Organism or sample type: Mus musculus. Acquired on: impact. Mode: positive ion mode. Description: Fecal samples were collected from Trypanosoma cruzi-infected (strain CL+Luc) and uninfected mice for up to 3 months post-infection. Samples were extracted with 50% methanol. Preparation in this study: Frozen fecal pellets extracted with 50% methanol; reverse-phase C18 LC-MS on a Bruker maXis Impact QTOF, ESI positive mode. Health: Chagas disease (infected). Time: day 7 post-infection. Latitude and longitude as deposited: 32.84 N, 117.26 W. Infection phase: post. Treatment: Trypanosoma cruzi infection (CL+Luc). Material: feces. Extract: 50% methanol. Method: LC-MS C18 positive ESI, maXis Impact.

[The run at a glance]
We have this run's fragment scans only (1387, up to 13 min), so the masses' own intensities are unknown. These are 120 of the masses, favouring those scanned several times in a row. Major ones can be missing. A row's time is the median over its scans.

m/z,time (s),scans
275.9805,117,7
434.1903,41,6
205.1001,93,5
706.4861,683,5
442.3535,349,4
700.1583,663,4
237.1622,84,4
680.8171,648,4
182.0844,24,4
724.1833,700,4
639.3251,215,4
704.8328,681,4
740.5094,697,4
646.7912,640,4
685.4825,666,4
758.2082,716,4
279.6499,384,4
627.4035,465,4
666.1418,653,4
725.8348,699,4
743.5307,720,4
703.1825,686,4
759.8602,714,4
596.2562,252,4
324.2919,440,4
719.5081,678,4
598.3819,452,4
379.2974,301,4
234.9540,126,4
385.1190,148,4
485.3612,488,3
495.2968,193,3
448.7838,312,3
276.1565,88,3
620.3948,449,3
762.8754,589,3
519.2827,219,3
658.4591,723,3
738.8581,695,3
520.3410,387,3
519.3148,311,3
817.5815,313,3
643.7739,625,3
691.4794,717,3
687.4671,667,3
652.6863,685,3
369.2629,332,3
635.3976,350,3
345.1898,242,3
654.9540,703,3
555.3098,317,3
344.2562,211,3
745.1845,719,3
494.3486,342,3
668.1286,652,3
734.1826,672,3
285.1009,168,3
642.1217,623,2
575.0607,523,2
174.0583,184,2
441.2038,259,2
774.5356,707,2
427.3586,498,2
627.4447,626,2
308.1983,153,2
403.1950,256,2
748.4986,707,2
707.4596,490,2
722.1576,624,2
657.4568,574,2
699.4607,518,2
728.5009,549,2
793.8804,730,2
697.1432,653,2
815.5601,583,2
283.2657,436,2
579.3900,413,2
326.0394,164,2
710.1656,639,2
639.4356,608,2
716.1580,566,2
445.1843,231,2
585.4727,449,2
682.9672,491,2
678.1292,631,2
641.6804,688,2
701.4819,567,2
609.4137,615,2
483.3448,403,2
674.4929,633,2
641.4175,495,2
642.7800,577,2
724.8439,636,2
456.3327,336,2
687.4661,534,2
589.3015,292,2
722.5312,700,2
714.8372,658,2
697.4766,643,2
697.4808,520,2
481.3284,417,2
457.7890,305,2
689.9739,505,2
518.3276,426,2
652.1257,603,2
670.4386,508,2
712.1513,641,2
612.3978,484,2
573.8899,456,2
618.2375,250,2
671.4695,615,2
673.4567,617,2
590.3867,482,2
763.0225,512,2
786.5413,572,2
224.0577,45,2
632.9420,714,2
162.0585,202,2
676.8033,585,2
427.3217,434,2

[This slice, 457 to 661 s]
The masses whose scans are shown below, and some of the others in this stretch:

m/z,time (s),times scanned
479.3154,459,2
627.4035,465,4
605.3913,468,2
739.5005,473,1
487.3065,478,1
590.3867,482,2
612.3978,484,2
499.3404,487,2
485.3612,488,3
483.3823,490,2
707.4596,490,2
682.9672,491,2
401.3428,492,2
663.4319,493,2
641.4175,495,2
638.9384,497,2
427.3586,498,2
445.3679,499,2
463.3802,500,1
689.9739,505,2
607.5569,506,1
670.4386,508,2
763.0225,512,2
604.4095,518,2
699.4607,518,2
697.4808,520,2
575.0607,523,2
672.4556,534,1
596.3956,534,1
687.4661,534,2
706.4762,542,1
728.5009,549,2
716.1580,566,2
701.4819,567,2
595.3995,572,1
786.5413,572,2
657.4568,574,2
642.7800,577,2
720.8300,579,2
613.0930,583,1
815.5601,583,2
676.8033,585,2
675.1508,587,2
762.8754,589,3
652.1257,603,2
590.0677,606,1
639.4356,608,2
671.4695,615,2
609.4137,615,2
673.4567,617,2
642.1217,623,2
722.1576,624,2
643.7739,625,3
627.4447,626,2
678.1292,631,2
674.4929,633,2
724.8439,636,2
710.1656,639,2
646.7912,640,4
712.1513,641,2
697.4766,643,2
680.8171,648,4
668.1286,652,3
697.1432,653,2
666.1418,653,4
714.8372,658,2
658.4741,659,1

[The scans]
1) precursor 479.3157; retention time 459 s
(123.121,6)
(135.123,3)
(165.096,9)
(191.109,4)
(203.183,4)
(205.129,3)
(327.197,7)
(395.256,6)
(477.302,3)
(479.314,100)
Tentative composition C29H44NaO4+. A better scan would help confirm this.

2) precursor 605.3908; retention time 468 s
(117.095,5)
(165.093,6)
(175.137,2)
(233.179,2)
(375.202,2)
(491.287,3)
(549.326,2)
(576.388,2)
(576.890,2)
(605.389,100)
Unknown.

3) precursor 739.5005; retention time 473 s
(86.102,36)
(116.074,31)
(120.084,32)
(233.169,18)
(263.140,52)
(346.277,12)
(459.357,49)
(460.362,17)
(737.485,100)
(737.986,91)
Composition C42H67N4O7+; not identified further. A better scan would help confirm this.

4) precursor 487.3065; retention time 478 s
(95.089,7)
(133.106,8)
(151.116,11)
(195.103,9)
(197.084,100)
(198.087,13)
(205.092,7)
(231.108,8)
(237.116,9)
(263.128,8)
Composition C29H43O6+; not identified further. Likely class: Prenol lipids. A better scan would help confirm this.
Annotated peaks:
195.103 = C11H15O3+
197.084 = C10H13O4+
237.116 = C13H17O4+
263.128 = C15H19O4+

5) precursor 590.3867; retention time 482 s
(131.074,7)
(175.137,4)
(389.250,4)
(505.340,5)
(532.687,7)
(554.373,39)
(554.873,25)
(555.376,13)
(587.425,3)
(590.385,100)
Precursor loses 2 H2O to 554.373.

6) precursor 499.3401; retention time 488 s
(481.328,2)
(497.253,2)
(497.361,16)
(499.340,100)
Tentative composition C29H48NaO5+. A better scan would help confirm this.

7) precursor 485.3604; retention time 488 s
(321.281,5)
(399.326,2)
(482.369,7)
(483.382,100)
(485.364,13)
Composition C29H50NaO4+; not identified further. This ion alone may not settle the call. Some main peaks are unassigned, so the spectrum may be mixed.

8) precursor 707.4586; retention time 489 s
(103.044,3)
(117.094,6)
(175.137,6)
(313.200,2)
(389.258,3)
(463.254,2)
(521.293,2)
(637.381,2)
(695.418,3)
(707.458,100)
Tentative composition C34H68NaO13+. A better scan would help confirm this.

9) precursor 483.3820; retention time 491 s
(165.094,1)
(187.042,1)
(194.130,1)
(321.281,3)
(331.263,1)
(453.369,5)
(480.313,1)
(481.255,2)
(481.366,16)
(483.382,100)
Tentative composition C30H52NaO3+. A better scan would help confirm this.

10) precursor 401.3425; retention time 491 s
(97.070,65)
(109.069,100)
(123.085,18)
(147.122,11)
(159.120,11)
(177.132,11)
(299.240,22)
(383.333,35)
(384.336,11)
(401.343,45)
Ion C27H45O2+, likely [M+H]+ of C27H44O2; structure open. Some main peaks are unassigned, so the spectrum may be mixed.

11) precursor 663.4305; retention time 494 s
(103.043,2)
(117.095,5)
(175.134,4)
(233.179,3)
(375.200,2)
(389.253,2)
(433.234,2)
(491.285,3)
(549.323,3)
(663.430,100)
Unassigned.

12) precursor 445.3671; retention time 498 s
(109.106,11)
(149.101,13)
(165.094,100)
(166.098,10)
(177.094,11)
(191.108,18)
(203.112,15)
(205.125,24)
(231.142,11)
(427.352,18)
Composition C29H49O3+; not identified further. A better scan would help confirm this. Some main peaks are unassigned, so the spectrum may be mixed.

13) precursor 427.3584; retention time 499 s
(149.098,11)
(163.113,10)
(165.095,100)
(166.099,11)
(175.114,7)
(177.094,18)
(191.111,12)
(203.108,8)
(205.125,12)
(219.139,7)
Composition C29H47O2+; not identified further. Some main peaks are unassigned, so the spectrum may be mixed.

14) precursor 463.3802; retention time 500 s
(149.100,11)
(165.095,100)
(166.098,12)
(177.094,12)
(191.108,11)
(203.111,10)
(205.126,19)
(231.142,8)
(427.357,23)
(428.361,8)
Tentative composition C29H51O4+. This ion alone may not settle the call. Some main peaks are unassigned, so the spectrum may be mixed.

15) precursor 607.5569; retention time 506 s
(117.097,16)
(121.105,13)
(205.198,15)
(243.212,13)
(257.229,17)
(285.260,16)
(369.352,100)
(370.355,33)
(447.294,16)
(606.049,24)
Unknown.

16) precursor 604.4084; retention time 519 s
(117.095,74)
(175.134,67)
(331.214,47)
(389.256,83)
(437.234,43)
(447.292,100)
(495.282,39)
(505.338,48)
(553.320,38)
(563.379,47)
Tentative composition C28H62NO10S+. This spectrum alone may not be enough to confirm it.

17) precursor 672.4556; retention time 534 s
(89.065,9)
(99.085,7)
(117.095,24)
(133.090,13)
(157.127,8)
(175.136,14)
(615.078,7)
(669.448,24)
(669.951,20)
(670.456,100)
Tentative composition C32H66NO13+. This spectrum alone may not be enough to confirm it. Some main peaks are unassigned, so the spectrum may be mixed.

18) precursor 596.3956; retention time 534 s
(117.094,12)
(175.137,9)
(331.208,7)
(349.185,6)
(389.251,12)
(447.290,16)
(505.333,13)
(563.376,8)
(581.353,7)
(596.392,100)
Precursor loses C3H9NO2 to 505.333.

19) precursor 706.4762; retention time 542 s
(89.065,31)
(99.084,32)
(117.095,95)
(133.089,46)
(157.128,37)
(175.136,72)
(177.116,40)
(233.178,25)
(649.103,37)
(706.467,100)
No confident match or formula.

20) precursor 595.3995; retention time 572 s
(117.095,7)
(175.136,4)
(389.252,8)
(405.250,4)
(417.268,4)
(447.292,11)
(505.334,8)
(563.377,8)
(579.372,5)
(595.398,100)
Precursor loses CH4O to 563.377.

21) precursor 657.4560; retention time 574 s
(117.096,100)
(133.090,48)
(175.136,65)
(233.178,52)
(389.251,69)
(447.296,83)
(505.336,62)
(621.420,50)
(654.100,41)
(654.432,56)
Tentative composition C34H66NaO10+. This spectrum alone may not be enough to confirm it. Some main peaks are unassigned, so the spectrum may be mixed.

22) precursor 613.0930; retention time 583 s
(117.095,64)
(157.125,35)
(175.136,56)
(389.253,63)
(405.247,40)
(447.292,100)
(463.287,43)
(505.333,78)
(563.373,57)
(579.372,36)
No annotation.

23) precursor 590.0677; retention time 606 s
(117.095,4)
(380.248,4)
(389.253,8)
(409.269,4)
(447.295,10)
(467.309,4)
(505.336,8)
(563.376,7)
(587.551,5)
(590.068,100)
Reads as inorganic or metal-containing ion. A better scan would help confirm this.

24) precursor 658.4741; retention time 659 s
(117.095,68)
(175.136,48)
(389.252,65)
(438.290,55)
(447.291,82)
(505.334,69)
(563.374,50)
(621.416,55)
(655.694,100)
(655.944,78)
Tentative composition C32H68NO12+. This spectrum alone may not be enough to confirm it. Some main peaks are unassigned, so the spectrum may be mixed.

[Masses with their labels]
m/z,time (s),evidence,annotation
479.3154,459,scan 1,tentatively C29H44NaO4+
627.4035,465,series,"likely an ethoxylated polymer, in a series with steps of C2H4O"
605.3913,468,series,"likely an ethoxylated polymer, in a series with steps of C2H4O"
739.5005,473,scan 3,probably C42H67N4O7+
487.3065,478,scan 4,probably C29H43O6+
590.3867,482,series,"likely an ethoxylated polymer, in a series with steps of C2H4O"
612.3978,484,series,"likely an ethoxylated polymer, in a series with steps of C2H4O"
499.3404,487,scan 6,tentatively C29H48NaO5+
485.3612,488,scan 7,probably C29H50NaO4+ (the spectrum may be mixed)
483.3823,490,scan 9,tentatively C30H52NaO3+
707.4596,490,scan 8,"tentatively C34H68NaO13+, in a PEG-type series, so probably a contaminant"
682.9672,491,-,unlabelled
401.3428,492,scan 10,probably C27H44O2 [M+H]+ (the spectrum may be mixed)
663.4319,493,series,"likely an ethoxylated polymer, in a series with steps of C2H4O"
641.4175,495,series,"likely an ethoxylated polymer, in a series with steps of C2H4O"
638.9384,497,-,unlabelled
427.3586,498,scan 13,probably C29H47O2+ (the spectrum may be mixed)
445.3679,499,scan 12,probably C29H49O3+ (the spectrum may be mixed)
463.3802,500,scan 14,tentatively C29H51O4+ (the spectrum may be mixed)
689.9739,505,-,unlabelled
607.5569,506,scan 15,unlabelled
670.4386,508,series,"likely an ethoxylated polymer, in a series with steps of C2H4O"
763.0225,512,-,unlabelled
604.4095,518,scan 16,tentatively C28H62NO10S+
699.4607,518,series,"likely an ethoxylated polymer, in a series with steps of C2H4O"
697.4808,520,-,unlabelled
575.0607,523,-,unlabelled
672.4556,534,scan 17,tentatively C32H66NO13+ (the spectrum may be mixed)
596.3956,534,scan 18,unlabelled
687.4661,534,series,"likely an ethoxylated polymer, in a series with steps of C2H4O"
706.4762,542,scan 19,unlabelled
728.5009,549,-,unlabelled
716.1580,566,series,"likely an ethoxylated polymer, in a series with steps of C2H4O"
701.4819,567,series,"likely an ethoxylated polymer, in a series with steps of C2H4O"
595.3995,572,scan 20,unlabelled
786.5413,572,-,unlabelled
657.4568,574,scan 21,"tentatively C34H66NaO10+ (the spectrum may be mixed), in a PEG-type series, so probably a contaminant"
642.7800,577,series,"likely an ethoxylated polymer, in a series with steps of C2H4O"
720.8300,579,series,"likely an ethoxylated polymer, in a series with steps of C2H4O"
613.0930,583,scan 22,unlabelled
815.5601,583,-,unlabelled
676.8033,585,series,"likely an ethoxylated polymer, in a series with steps of C2H4O"
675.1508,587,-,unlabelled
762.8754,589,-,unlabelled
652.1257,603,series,"likely an ethoxylated polymer, in a series with steps of C2H4O"
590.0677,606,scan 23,probably an inorganic or metal-containing ion
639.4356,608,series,"likely an ethoxylated polymer, in a series with steps of C2H4O"
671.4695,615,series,"likely an ethoxylated polymer, in a series with steps of C2H4O"
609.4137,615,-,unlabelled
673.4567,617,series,"likely an ethoxylated polymer, in a series with steps of C2H4O"
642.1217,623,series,"likely an ethoxylated polymer, in a series with steps of C2H4O"
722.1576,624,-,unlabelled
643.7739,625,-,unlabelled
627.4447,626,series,"likely an ethoxylated polymer, in a series with steps of C2H4O"
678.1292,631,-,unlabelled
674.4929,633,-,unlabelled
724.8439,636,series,"likely an ethoxylated polymer, in a series with steps of C2H4O"
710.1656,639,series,"likely an ethoxylated polymer, in a series with steps of C2H4O"
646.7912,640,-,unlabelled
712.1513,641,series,"likely an ethoxylated polymer, in a series with steps of C2H4O"
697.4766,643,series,"likely an ethoxylated polymer, in a series with steps of C2H4O"
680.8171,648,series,"likely an ethoxylated polymer, in a series with steps of C2H4O"
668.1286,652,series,"likely an ethoxylated polymer, in a series with steps of C2H4O"
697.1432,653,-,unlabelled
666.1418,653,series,"likely an ethoxylated polymer, in a series with steps of C2H4O"
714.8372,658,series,"likely an ethoxylated polymer, in a series with steps of C2H4O"
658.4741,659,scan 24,tentatively C32H68NO12+ (the spectrum may be mixed)